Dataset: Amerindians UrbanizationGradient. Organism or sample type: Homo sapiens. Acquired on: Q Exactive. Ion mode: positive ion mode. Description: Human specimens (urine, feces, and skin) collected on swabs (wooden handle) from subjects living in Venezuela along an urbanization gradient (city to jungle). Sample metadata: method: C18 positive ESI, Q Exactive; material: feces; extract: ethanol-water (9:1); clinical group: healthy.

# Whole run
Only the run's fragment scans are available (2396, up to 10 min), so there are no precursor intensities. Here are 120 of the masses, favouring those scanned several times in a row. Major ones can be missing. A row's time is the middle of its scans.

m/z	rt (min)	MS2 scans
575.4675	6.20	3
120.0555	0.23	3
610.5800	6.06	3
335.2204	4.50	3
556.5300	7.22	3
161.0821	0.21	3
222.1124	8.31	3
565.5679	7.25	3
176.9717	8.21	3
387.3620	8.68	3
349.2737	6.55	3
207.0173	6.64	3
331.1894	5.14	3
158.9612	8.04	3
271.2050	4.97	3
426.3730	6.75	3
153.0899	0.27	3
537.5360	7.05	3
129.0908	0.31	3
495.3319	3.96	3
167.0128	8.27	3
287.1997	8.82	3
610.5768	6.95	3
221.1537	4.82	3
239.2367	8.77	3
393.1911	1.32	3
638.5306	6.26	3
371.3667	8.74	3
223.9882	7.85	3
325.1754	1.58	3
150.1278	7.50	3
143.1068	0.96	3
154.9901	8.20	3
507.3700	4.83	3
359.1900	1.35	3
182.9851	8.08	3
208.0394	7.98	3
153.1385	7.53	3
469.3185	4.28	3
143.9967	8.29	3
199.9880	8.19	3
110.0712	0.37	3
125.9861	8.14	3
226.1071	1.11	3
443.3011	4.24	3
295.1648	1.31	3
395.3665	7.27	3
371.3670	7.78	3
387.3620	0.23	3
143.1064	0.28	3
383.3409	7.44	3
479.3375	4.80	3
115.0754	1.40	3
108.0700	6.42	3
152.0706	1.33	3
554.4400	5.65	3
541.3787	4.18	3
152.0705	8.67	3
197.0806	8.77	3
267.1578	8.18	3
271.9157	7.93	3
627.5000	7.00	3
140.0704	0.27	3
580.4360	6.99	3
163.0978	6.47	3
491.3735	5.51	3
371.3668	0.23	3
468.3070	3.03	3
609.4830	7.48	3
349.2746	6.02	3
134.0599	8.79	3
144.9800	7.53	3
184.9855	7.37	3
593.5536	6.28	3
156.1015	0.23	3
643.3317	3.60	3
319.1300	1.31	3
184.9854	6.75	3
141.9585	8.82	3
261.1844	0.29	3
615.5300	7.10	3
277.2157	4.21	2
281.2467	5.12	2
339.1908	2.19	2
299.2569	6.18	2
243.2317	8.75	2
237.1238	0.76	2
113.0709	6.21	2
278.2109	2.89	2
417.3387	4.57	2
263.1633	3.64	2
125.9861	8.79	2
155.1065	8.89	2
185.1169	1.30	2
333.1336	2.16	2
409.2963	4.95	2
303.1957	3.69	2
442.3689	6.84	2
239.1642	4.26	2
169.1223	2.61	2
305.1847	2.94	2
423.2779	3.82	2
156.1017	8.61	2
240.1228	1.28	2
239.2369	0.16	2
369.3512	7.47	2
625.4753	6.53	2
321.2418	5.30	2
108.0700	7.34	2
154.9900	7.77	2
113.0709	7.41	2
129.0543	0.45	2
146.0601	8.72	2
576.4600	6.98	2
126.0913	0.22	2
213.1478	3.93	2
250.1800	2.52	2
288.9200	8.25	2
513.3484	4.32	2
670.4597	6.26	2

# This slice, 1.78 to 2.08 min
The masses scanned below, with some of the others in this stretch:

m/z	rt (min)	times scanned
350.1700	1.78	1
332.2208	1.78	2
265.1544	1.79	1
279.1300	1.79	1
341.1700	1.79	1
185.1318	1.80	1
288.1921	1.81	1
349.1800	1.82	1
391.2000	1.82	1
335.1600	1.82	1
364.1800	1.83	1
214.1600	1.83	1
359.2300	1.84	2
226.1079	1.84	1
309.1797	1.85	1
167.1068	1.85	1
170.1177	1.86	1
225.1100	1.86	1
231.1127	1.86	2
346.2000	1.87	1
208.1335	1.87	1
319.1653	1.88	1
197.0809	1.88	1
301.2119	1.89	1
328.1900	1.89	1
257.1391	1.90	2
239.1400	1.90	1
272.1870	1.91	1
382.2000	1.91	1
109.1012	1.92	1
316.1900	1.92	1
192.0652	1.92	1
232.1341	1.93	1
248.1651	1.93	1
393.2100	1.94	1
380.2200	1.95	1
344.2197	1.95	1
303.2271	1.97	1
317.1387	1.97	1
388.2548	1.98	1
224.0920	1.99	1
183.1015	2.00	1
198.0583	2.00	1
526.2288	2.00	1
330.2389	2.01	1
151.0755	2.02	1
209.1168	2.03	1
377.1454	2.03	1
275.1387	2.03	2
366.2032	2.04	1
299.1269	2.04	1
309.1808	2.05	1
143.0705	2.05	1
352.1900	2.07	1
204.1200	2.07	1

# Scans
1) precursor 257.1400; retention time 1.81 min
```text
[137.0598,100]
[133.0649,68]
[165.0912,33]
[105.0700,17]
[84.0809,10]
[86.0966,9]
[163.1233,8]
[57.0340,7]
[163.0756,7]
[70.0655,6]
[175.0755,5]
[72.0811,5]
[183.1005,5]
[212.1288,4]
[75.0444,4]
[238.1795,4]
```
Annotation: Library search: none. Formula: undetermined. By mass alone: 105.0700 C8H9+, 86.0966 C5H12N+, 84.0809 C5H10N+, 70.0655 C4H8N+, 57.0340 C3H5O+.

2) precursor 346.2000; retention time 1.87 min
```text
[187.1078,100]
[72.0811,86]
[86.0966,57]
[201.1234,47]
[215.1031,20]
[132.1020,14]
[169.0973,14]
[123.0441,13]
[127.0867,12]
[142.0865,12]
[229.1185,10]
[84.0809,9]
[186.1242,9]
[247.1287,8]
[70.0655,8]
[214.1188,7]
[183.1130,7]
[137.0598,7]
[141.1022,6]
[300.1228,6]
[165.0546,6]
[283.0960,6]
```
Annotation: Ion C15H28N3O6+, likely [M+H]+ of C15H27N3O6; structure open. Likely class: Polypeptides.
Annotated peaks:
  70.0655 C4H8N+
  72.0811 C4H10N+
  84.0809 C5H10N+
  86.0966 C5H12N+
  123.0441 C7H7O2+
  127.0867 C6H11N2O+
  132.1020 C6H14NO2+
  137.0598 C8H9O2+
  141.1022 C7H13N2O+
  142.0865 C7H12NO2+
  165.0546 C9H9O3+
  169.0973 C8H13N2O2+
  183.1130 C9H15N2O2+
  186.1242 C8H16N3O2+
  187.1078 C8H15N2O3+
  201.1234 C9H17N2O3+
  214.1188 C9H16N3O3+
  215.1031 C9H15N2O4+
  229.1185 C10H17N2O4+
  247.1287 C10H19N2O5+ loss of C5H9NO
Candidates for C15H27N3O6 [M+H]+, with the chance of each:
  Val-Asp-Ile, CCC(C)C(NC(=O)C(CC(=O)O)NC(=O)C(N)C(C)C)C(=O)O: 0.09
  Val-Asp-Leu, CC(C)CC(NC(=O)C(CC(=O)O)NC(=O)C(N)C(C)C)C(=O)O: 0.07
  something else: 0.84

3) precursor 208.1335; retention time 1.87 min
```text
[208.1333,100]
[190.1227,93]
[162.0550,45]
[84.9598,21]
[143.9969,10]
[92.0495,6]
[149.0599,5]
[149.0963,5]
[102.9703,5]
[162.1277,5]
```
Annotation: Ion formula C12H18NO2+; adduct and structure open.
Annotated peaks:
  92.0495 C6H6N+
  149.0599 C9H9O2+ loss of C3H9N
  149.0963 C10H13O+ loss of C2H5NO
  162.1277 C11H16N+ loss of CH2O2
  190.1227 C12H16NO+ loss of H2O
  208.1333 precursor

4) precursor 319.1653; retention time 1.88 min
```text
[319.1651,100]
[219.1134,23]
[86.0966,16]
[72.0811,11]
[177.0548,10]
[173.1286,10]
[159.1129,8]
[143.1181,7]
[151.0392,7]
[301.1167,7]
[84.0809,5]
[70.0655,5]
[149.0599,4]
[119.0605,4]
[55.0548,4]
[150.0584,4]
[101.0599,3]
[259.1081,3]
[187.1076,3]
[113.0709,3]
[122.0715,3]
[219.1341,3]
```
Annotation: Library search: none. Ranked ion formulas (unconfirmed): C17H23N2O4+ 0.72. If right, neutral C17H22N2O4, [M+H]+. If C17H23N2O4+: assigned product ions: 259.1081 C14H15N2O3+, 219.1341 C9H19N2O4+, 219.1134 C12H15N2O2+, 187.1076 C8H15N2O3+, 177.0548 C10H9O3+, 173.1286 C8H17N2O2+, 159.1129 C7H15N2O2+, 151.0392 C8H7O3+, 149.0599 C9H9O2+, 143.1181 C7H15N2O+, 119.0605 C7H7N2+, 113.0709 C5H9N2O+, 101.0599 C5H9O2+, 86.0966 C5H12N+, 84.0809 C5H10N+, 72.0811 C4H10N+, 70.0655 C4H8N+, 55.0548 C4H7+.

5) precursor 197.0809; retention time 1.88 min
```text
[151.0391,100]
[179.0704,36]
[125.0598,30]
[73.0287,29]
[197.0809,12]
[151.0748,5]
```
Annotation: [M+H]+ of C10H12O4; best candidate, uncertain: beta-Hydroxypropiovanillone, COc1cc(C(=O)CCO)ccc1O. Likely class: Organooxygen compounds.
Annotated peaks:
  73.0287 C3H5O2+
  125.0598 C7H9O2+ loss of C3H4O2
  151.0391 C8H7O3+ loss of C2H6O
  151.0748 C9H11O2+ loss of CH2O2
  179.0704 C10H11O3+ loss of H2O
  197.0809 precursor
Candidates for C10H12O4 [M+H]+, with the chance of each:
  beta-Hydroxypropiovanillone, COc1cc(C(=O)CCO)ccc1O: 0.57
  3-hydroxy-1-(3-hydroxy-4-methoxyphenyl)propan-1-one, COc1ccc(C(=O)CCO)cc1O: 0.03
  something else: 0.40

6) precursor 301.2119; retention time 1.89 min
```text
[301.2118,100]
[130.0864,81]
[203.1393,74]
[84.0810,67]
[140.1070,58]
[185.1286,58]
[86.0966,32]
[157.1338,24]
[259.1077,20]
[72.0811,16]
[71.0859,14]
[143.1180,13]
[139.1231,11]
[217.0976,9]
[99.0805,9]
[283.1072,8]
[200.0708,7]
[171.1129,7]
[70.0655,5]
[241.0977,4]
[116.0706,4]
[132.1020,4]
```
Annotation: Ion C15H29N2O4+, likely [M+H]+ of C15H28N2O4; structure open. Likely class: Carboxylic acids and derivatives.
Annotated peaks:
  70.0655 C4H8N+
  71.0859 C5H11+
  72.0811 C4H10N+
  84.0810 C5H10N+
  86.0966 C5H12N+
  99.0805 C6H11O+
  116.0706 C5H10NO2+
  130.0864 C6H12NO2+
  132.1020 C6H14NO2+
  139.1231 C8H15N2+
  140.1070 C8H14NO+
  143.1180 C7H15N2O+
  157.1338 C8H17N2O+
  171.1129 C8H15N2O2+
  185.1286 C9H17N2O2+
  203.1393 C9H19N2O3+ loss of C6H10O
  301.2118 precursor
Candidates for C15H28N2O4 [M+H]+, with the chance of each:
  CCCCCC(=O)NC(CCCCNC(=O)CC)C(=O)O (in silico): 0.09
  CCCCCC(=O)NCCCCC(NC(=O)CC)C(=O)O (in silico): 0.03
  something else: 0.88

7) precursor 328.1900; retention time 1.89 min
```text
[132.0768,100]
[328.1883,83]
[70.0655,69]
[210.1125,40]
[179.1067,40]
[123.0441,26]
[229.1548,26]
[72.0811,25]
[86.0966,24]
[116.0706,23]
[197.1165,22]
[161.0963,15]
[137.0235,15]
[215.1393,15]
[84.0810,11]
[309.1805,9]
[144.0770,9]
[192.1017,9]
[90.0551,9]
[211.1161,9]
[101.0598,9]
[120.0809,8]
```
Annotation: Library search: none. Formula: undetermined. By mass alone: 120.0809 C8H10N+, 116.0706 C5H10NO2+, 90.0551 C3H8NO2+, 86.0966 C5H12N+, 84.0810 C5H10N+, 72.0811 C4H10N+, 70.0655 C4H8N+. Often a marker: 86.0966 (leucine or isoleucine immonium), 70.0655 (proline immonium); isomers are possible.

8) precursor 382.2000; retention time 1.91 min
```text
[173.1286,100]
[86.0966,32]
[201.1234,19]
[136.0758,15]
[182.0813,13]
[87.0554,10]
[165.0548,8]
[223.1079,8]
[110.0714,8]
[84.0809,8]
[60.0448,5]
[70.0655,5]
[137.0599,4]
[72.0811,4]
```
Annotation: Ion C18H28N3O6+, likely [M+H]+ of C18H27N3O6; structure open. Likely class: Polypeptides.
Annotated peaks:
  60.0448 C2H6NO+
  70.0655 C4H8N+
  72.0811 C4H10N+
  84.0809 C5H10N+
  86.0966 C5H12N+
  87.0554 C3H7N2O+
  110.0714 C5H8N3+
  136.0758 C8H10NO+
  137.0599 C8H9O2+
  165.0548 C9H9O3+
  173.1286 C8H17N2O2+
  182.0813 C9H12NO3+
  201.1234 C9H17N2O3+
  223.1079 C11H15N2O3+

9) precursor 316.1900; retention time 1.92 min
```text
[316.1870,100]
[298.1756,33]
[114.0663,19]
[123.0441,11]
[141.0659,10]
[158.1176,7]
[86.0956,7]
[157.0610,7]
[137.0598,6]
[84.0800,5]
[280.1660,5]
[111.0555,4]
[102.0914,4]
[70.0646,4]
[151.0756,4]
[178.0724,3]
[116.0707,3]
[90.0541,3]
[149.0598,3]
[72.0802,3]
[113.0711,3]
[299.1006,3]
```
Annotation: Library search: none. Formula: undetermined. By mass alone: 116.0707 C5H10NO2+, 113.0711 C5H9N2O+, 111.0555 C5H7N2O+, 90.0541 C3H8NO2+, 86.0956 C5H12N+, 84.0800 C5H10N+, 72.0802 C4H10N+, 70.0646 C4H8N+. Often a marker: 86.0956 (leucine or isoleucine immonium), 84.0800 (lysine or pipecolate immonium); isomers are possible.

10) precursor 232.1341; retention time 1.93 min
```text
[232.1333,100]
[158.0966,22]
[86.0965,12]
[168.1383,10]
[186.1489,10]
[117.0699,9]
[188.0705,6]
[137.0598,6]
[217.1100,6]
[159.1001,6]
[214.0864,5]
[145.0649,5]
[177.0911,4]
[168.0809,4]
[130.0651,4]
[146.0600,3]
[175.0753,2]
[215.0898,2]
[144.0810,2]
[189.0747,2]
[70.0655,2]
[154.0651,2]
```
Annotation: Ion formula probably C14H18NO2+.
Annotated peaks:
  70.0655 C4H8N+
  86.0965 C5H12N+
  117.0699 C9H9+
  130.0651 C9H8N+
  137.0598 C8H9O2+ loss of C6H9N
  144.0810 C10H10N+ loss of C4H8O2
  145.0649 C10H9O+ loss of C4H9NO
  146.0600 C9H8NO+ loss of C5H10O
  154.0651 C11H8N+
  158.0966 C11H12N+ loss of C3H6O2
  168.0809 C12H10N+
  175.0753 C11H11O2+ loss of C3H7N
  177.0911 C11H13O2+ loss of C3H5N
  188.0705 C11H10NO2+ loss of C3H8
  217.1100 C13H15NO2+•
  232.1333 precursor

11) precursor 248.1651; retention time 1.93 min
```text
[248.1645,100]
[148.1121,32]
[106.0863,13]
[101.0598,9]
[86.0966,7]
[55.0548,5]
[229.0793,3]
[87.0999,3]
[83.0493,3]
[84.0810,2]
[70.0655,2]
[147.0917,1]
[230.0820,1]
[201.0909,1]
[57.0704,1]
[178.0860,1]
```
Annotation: Ion formula C15H22NO2+; adduct and structure open.
Annotated peaks:
  55.0548 C4H7+
  57.0704 C4H9+
  70.0655 C4H8N+
  83.0493 C5H7O+
  84.0810 C5H10N+
  86.0966 C5H12N+
  101.0598 C5H9O2+
  106.0863 C4H12NO2+
  148.1121 C10H14N+
  178.0860 C10H12NO2+ loss of C5H10
  248.1645 precursor

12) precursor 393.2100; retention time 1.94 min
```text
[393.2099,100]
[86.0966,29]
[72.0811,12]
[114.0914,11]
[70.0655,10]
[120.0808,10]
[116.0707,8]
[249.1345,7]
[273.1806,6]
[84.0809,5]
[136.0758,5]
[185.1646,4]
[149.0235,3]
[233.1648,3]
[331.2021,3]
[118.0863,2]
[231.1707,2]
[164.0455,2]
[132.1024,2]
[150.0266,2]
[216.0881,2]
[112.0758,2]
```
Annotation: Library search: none. Formula: undetermined. By mass alone: 120.0808 C8H10N+, 118.0863 C5H12NO2+, 116.0707 C5H10NO2+, 86.0966 C5H12N+, 84.0809 C5H10N+, 72.0811 C4H10N+, 70.0655 C4H8N+. Often a marker: 120.0808 (phenylalanine immonium), 86.0966 (leucine or isoleucine immonium), 84.0809 (lysine or pipecolate immonium); isomers are possible.

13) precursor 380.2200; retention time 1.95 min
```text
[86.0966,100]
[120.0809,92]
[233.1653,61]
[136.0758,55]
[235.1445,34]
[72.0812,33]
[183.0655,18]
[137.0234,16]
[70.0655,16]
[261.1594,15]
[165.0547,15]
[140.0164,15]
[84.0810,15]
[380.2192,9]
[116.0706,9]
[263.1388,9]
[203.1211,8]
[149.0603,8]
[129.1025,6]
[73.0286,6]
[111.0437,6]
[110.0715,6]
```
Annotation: Ion C19H30N3O5+, likely [M+H]+ of C19H29N3O5; structure open. Likely class: Polypeptides.
Annotated peaks:
  70.0655 C4H8N+
  72.0812 C4H10N+
  73.0286 C3H5O2+
  84.0810 C5H10N+
  86.0966 C5H12N+
  110.0715 C5H8N3+
  111.0437 C6H7O2+
  116.0706 C5H10NO2+
  120.0809 C8H10N+
  129.1025 C6H13N2O+
  136.0758 C8H10NO+
  137.0234 C7H5O3+
  149.0603 C9H9O2+
  165.0547 C9H9O3+
  183.0655 C9H11O4+
  233.1653 C14H21N2O+
  235.1445 C13H19N2O2+
  261.1594 C15H21N2O2+
  263.1388 C14H19N2O3+
  380.2192 precursor
Candidates for C19H29N3O5 [M+H]+, with the chance of each:
  Ile-Phe-Thr, CCC(C)C(N)C(=O)NC(Cc1ccccc1)C(=O)NC(C(=O)O)C(C)O: 0.22
  Leu-Phe-Thr, CC(C)CC(N)C(=O)NC(Cc1ccccc1)C(=O)NC(C(=O)O)C(C)O: 0.19
  something else: 0.59

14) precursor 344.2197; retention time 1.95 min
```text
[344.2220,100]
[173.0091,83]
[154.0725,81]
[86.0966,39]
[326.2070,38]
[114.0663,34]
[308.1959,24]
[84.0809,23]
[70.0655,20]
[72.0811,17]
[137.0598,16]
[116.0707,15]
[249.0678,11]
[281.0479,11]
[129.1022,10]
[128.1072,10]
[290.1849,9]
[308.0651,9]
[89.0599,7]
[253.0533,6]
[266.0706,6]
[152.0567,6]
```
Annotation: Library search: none. Formula: undetermined. By mass alone: 116.0707 C5H10NO2+, 89.0599 C4H9O2+, 86.0966 C5H12N+, 84.0809 C5H10N+, 72.0811 C4H10N+, 70.0655 C4H8N+. Often a marker: 86.0966 (leucine or isoleucine immonium), 84.0809 (lysine or pipecolate immonium), 70.0655 (proline immonium); isomers are possible.

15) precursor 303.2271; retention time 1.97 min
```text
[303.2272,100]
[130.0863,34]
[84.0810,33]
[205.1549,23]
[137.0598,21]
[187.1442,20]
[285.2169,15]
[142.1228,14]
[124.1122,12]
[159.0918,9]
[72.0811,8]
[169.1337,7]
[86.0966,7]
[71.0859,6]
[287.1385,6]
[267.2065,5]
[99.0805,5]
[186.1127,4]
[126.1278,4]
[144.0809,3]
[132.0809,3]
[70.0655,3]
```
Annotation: Ion C15H31N2O4+, likely [M+H]+ of C15H30N2O4; structure open.
Annotated peaks:
  70.0655 C4H8N+
  71.0859 C5H11+
  72.0811 C4H10N+
  84.0810 C5H10N+
  86.0966 C5H12N+
  99.0805 C6H11O+
  124.1122 C8H14N+
  126.1278 C8H16N+
  130.0863 C6H12NO2+
  132.0809 C9H10N+
  137.0598 C8H9O2+
  142.1228 C8H16NO+
  144.0809 C10H10N+
  159.0918 C10H11N2+
  169.1337 C9H17N2O+
  186.1127 C9H16NO3+
  187.1442 C9H19N2O2+
  205.1549 C9H21N2O3+ loss of C6H10O
  267.2065 C15H27N2O2+ loss of 2 H2O
  285.2169 C15H29N2O3+ loss of H2O
  303.2272 precursor
Candidates for C15H30N2O4 [M+H]+, with the chance of each:
  CCCCCC(=O)NC(CCCCNCC(C)O)C(=O)O (in silico): 0.20
  something else: 0.80

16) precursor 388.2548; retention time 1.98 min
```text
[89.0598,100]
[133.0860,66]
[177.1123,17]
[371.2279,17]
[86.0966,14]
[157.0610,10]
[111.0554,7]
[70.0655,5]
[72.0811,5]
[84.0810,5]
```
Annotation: Likely Octaethylene glycol, OCCOCCOCCOCCOCCOCCOCCOCCO (C16H34O9, [M+NH4]+). Likely class: Organooxygen compounds.
Annotated peaks:
  89.0598 C4H9O2+
  133.0860 C6H13O3+
  177.1123 C8H17O4+
  371.2279 C16H35O9+ loss of NH3
Candidates for C16H34O9 [M+NH4]+, with the chance of each:
  Octaethylene glycol, OCCOCCOCCOCCOCCOCCOCCOCCO: 0.88
  something else: 0.12

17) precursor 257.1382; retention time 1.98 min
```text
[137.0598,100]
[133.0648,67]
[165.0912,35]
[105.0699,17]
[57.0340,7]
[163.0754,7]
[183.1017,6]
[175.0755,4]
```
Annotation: [M+H]+ of C13H20O5; best candidate, uncertain: 2-[4-(3-Hydroxypropyl)-2-methoxyphenoxy]-1,3-propanediol, COc1cc(CCCO)ccc1OC(CO)CO. Likely class: Phenol ethers.
Annotated peaks:
  57.0340 C3H5O+
  105.0699 C8H9+
  133.0648 C9H9O+
  137.0598 C8H9O2+
  163.0754 C10H11O2+
  165.0912 C10H13O2+ loss of C3H8O3
  175.0755 C11H11O2+
  183.1017 C10H15O3+ loss of C3H6O2
Candidates for C13H20O5 [M+H]+, with the chance of each:
  2-[4-(3-Hydroxypropyl)-2-methoxyphenoxy]-1,3-propanediol, COc1cc(CCCO)ccc1OC(CO)CO: 0.65
  something else: 0.35

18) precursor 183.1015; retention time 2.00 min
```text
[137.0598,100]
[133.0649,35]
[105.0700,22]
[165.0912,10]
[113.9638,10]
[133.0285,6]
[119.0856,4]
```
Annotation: Ion C10H15O3+, likely [M+H]+ of C10H14O3; structure open.
Annotated peaks:
  105.0700 C8H9+ loss of C2H6O3
  119.0856 C9H11+ loss of CH2O2 + H2O
  133.0649 C9H9O+
  137.0598 C8H9O2+ loss of C2H6O
  165.0912 C10H13O2+ loss of H2O

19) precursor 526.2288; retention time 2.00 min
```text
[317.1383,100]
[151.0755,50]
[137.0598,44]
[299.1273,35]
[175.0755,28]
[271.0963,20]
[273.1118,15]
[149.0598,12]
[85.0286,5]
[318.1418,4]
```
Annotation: [M+NH4]+ of C25H32O11; a weak lead is 4,7'-Epoxy-3'-methoxy-4',5,9,9'-lignanetetrol 9'-glucoside, COc1cc(C2Oc3c(O)cc(CCCO)cc3C2COC2OC(CO)C(O)C(O)C2O)ccc1O or something close to it. Likely class: 2-arylbenzofuran flavonoids.
Annotated peaks:
  85.0286 C4H5O2+
  137.0598 C8H9O2+
  149.0598 C9H9O2+
  151.0755 C9H11O2+
  175.0755 C11H11O2+
  271.0963 C16H15O4+
  273.1118 C16H17O4+
  299.1273 C18H19O4+
  317.1383 C18H21O5+
Candidates for C25H32O11 [M+NH4]+, with the chance of each:
  4,7'-Epoxy-3'-methoxy-4',5,9,9'-lignanetetrol 9'-glucoside, COc1cc(C2Oc3c(O)cc(CCCO)cc3C2COC2OC(CO)C(O)C(O)C2O)ccc1O: 0.28
  Massonianoside D, COc1cc(C2Oc3c(O)cc(CCCO)cc3C2CO)ccc1OC1OC(CO)C(O)C(O)C1O: 0.04
  something else: 0.68

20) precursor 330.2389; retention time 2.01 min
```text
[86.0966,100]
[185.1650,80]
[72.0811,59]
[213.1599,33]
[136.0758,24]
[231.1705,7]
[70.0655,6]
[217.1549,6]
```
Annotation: Ion C16H32N3O4+, likely [M+H]+ of C16H31N3O4; structure open. Likely class: Polypeptides.
Annotated peaks:
  70.0655 C4H8N+
  72.0811 C4H10N+
  86.0966 C5H12N+
  136.0758 C8H10NO+
  185.1650 C10H21N2O+
  213.1599 C11H21N2O2+
  217.1549 C10H21N2O3+
  231.1705 C11H23N2O3+ loss of C5H9NO
Candidates for C16H31N3O4 [M+H]+, with the chance of each:
  Leu-Val-Val, CC(C)CC(N)C(=O)NC(C(=O)NC(C(=O)O)C(C)C)C(C)C: 0.11
  Ile-Val-Val, CCC(C)C(N)C(=O)NC(C(=O)NC(C(=O)O)C(C)C)C(C)C: 0.05
  Val-Ile-Val, CCC(C)C(NC(=O)C(N)C(C)C)C(=O)NC(C(=O)O)C(C)C: 0.05
  Val-Leu-Val, CC(C)CC(NC(=O)C(N)C(C)C)C(=O)NC(C(=O)O)C(C)C: 0.03
  something else: 0.76

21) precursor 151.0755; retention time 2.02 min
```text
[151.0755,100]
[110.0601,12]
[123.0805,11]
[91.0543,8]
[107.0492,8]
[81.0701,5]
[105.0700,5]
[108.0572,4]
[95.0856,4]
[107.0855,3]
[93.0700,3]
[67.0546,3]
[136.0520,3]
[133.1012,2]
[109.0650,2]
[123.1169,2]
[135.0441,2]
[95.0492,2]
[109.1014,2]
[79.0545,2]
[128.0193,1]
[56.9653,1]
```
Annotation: Ion formula C9H11O2+; adduct and structure open.
Annotated peaks:
  67.0546 C5H7+ loss of C4H4O2
  79.0545 C6H7+ loss of C3H4O2
  81.0701 C6H9+ loss of C3H2O2
  91.0543 C7H7+ loss of C2H4O2
  93.0700 C7H9+ loss of C2H2O2
  95.0492 C6H7O+ loss of C3H4O
  95.0856 C7H11+ loss of C2O2
  105.0700 C8H9+ loss of CH2O2
  107.0492 C7H7O+ loss of C2H4O
  107.0855 C8H11+ loss of CO2
  108.0572 C7H8O+•
  109.0650 C7H9O+ loss of C2H2O
  123.0805 C8H11O+ loss of CO
  135.0441 C8H7O2+ loss of CH4
  136.0520 C8H8O2+•
  151.0755 precursor

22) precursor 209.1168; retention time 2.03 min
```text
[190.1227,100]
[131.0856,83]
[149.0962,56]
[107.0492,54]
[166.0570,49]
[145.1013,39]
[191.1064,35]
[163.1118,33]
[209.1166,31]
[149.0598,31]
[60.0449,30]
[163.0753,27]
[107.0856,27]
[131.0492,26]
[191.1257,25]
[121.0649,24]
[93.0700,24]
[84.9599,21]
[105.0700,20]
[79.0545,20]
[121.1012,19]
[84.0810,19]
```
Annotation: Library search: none. Formula: undetermined. Neutral losses: H2O to 191.1064, CH2O2 to 163.1118, C2H4O2 to 149.0962, CH2O2 + H2O to 145.1013. By mass alone: 145.1013 C11H13+, 131.0856 C10H11+, 107.0856 C8H11+, 105.0700 C8H9+, 93.0700 C7H9+, 84.0810 C5H10N+, 79.0545 C6H7+, 60.0449 C2H6NO+. Often a marker: 84.0810 (lysine or pipecolate immonium); isomers are possible.

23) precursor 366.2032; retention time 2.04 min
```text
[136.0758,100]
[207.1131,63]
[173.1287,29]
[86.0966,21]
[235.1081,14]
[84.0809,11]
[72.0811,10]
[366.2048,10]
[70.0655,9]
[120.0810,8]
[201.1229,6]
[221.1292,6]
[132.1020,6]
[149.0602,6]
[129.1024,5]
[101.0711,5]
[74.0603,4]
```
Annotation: Ion C18H28N3O5+, likely [M+H]+ of C18H27N3O5; structure open. This scan alone may not settle the call.
Annotated peaks:
  70.0655 C4H8N+
  72.0811 C4H10N+
  74.0603 C3H8NO+
  84.0809 C5H10N+
  86.0966 C5H12N+
  101.0711 C4H9N2O+
  120.0810 C8H10N+
  129.1024 C6H13N2O+
  132.1020 C6H14NO2+
  136.0758 C8H10NO+
  149.0602 C9H9O2+
  173.1287 C8H17N2O2+
  201.1229 C9H17N2O3+
  207.1131 C11H15N2O2+
  221.1292 C12H17N2O2+
  235.1081 C12H15N2O3+
  366.2048 precursor
Candidates for C18H27N3O5 [M+H]+, with the chance of each:
  Val-Thr-Phe, CC(C)C(N)C(=O)NC(C(=O)NC(Cc1ccccc1)C(=O)O)C(C)O: 0.19
  Thr-Val-Phe, CC(C)C(NC(=O)C(N)C(C)O)C(=O)NC(Cc1ccccc1)C(=O)O: 0.06
  something else: 0.75

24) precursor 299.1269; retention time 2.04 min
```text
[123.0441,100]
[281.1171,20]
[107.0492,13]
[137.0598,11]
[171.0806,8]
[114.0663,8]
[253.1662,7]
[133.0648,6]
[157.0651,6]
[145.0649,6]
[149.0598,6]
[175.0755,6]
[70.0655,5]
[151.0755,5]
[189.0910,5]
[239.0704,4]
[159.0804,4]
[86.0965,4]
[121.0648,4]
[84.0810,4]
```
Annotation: Ion C18H19O4+, likely [M+H]+ of C18H18O4; structure open.
Annotated peaks:
  107.0492 C7H7O+
  121.0648 C8H9O+
  123.0441 C7H7O2+
  133.0648 C9H9O+
  137.0598 C8H9O2+
  145.0649 C10H9O+
  149.0598 C9H9O2+
  151.0755 C9H11O2+
  157.0651 C11H9O+
  159.0804 C11H11O+
  171.0806 C12H11O+
  175.0755 C11H11O2+
  189.0910 C12H13O2+
  239.0704 C15H11O3+ loss of C3H8O
  281.1171 C18H17O3+ loss of H2O
Candidates for C18H18O4 [M+H]+, with the chance of each:
  Enterolactone, O=C1OCC(Cc2cccc(O)c2)C1Cc1cccc(O)c1: 0.39
  something else: 0.61

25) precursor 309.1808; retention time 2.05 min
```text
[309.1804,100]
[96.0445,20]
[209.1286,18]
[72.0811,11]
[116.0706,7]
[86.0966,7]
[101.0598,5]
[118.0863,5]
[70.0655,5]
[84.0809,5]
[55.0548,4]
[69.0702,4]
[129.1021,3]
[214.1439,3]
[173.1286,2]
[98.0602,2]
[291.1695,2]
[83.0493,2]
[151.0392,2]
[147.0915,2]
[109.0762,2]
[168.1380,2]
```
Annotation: Ion C16H25N2O4+, likely [M+H]+ of C16H24N2O4; structure open. Likely class: Carboxylic acids and derivatives. This scan alone may not settle the call.
Annotated peaks:
  55.0548 C4H7+
  69.0702 C5H9+
  70.0655 C4H8N+
  72.0811 C4H10N+
  83.0493 C5H7O+
  84.0809 C5H10N+
  86.0966 C5H12N+
  96.0445 C5H6NO+
  98.0602 C5H8NO+
  101.0598 C5H9O2+
  109.0762 C6H9N2+
  116.0706 C5H10NO2+
  118.0863 C5H12NO2+
  129.1021 C6H13N2O+
  147.0915 C9H11N2+
  151.0392 C8H7O3+
  168.1380 C10H18NO+
  173.1286 C8H17N2O2+
  209.1286 C11H17N2O2+
  214.1439 C11H20NO3+ loss of C5H5NO
  291.1695 C16H23N2O3+ loss of H2O
  309.1804 precursor
Candidates for C16H24N2O4 [M+H]+, with the chance of each:
  CC(=O)NC(C(=O)NC(CO)Cc1ccc(O)cc1)C(C)C (in silico): 0.15
  something else: 0.85

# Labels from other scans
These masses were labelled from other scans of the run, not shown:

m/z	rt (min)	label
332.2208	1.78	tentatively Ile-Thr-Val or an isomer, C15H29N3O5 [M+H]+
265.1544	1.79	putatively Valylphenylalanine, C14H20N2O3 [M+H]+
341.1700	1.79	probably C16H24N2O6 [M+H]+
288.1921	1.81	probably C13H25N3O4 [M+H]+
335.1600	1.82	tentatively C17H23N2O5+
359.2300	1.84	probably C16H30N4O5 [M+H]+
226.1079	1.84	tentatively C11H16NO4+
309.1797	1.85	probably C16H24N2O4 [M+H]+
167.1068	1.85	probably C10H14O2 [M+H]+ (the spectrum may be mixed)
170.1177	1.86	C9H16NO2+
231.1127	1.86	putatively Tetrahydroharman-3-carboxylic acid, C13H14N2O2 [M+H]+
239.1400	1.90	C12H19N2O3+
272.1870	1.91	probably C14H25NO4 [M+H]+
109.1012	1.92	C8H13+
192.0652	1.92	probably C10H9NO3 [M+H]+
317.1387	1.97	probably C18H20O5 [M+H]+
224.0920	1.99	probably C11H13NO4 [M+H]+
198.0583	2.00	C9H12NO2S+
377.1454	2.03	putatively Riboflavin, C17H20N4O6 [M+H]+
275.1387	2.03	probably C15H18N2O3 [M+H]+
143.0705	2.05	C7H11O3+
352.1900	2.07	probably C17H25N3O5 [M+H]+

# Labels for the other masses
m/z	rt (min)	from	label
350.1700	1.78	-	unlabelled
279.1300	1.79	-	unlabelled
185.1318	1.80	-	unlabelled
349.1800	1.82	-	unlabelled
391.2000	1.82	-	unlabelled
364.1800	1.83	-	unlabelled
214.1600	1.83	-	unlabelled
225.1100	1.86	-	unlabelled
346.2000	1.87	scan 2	probably C15H27N3O6 [M+H]+
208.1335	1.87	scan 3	C12H18NO2+
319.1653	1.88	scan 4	unlabelled
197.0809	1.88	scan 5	tentatively beta-Hydroxypropiovanillone, C10H12O4 [M+H]+
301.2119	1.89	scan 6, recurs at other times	probably C15H28N2O4 [M+H]+ (perhaps background, or a peak's tail)
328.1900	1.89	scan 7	unlabelled
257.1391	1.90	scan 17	tentatively 2-[4-(3-Hydroxypropyl)-2-methoxyphenoxy]-1,3-propanediol, C13H20O5 [M+H]+
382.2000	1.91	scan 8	probably C18H27N3O6 [M+H]+
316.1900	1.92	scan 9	unlabelled
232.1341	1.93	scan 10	tentatively C14H18NO2+
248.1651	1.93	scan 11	C15H22NO2+
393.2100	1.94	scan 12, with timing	probably [M+Na]+ of the molecule that gives 388.2548 (likely Octaethylene glycol), usually a lab contaminant
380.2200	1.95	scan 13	probably C19H29N3O5 [M+H]+
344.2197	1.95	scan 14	unlabelled
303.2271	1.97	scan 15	probably C15H30N2O4 [M+H]+
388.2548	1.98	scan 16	likely Octaethylene glycol, C16H34O9 [M+NH4]+, usually a lab contaminant
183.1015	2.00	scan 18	probably C10H14O3 [M+H]+
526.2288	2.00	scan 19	tentatively 4,7'-Epoxy-3'-methoxy-4',5,9,9'-lignanetetrol 9'-glucoside or an isomer, C25H32O11 [M+NH4]+
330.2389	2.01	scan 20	probably C16H31N3O4 [M+H]+
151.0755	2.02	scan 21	C9H11O2+
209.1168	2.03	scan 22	unlabelled
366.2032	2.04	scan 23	probably C18H27N3O5 [M+H]+
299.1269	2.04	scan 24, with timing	probably [M+H-H2O]+ of the molecule that gives 317.1387 (C18H20O5)
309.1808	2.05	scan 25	probably C16H24N2O4 [M+H]+
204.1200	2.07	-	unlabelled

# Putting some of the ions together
- At 1.97 min, 2 masses probably come from one molecule, C18H20O5: 317.1387 [M+H]+ and 299.1269 [M+H-H2O]+.
- At 1.98 min, 2 masses probably come from one molecule, likely Octaethylene glycol (C16H34O9), usually a lab contaminant: 388.2548 [M+NH4]+ and 393.2100 [M+Na]+.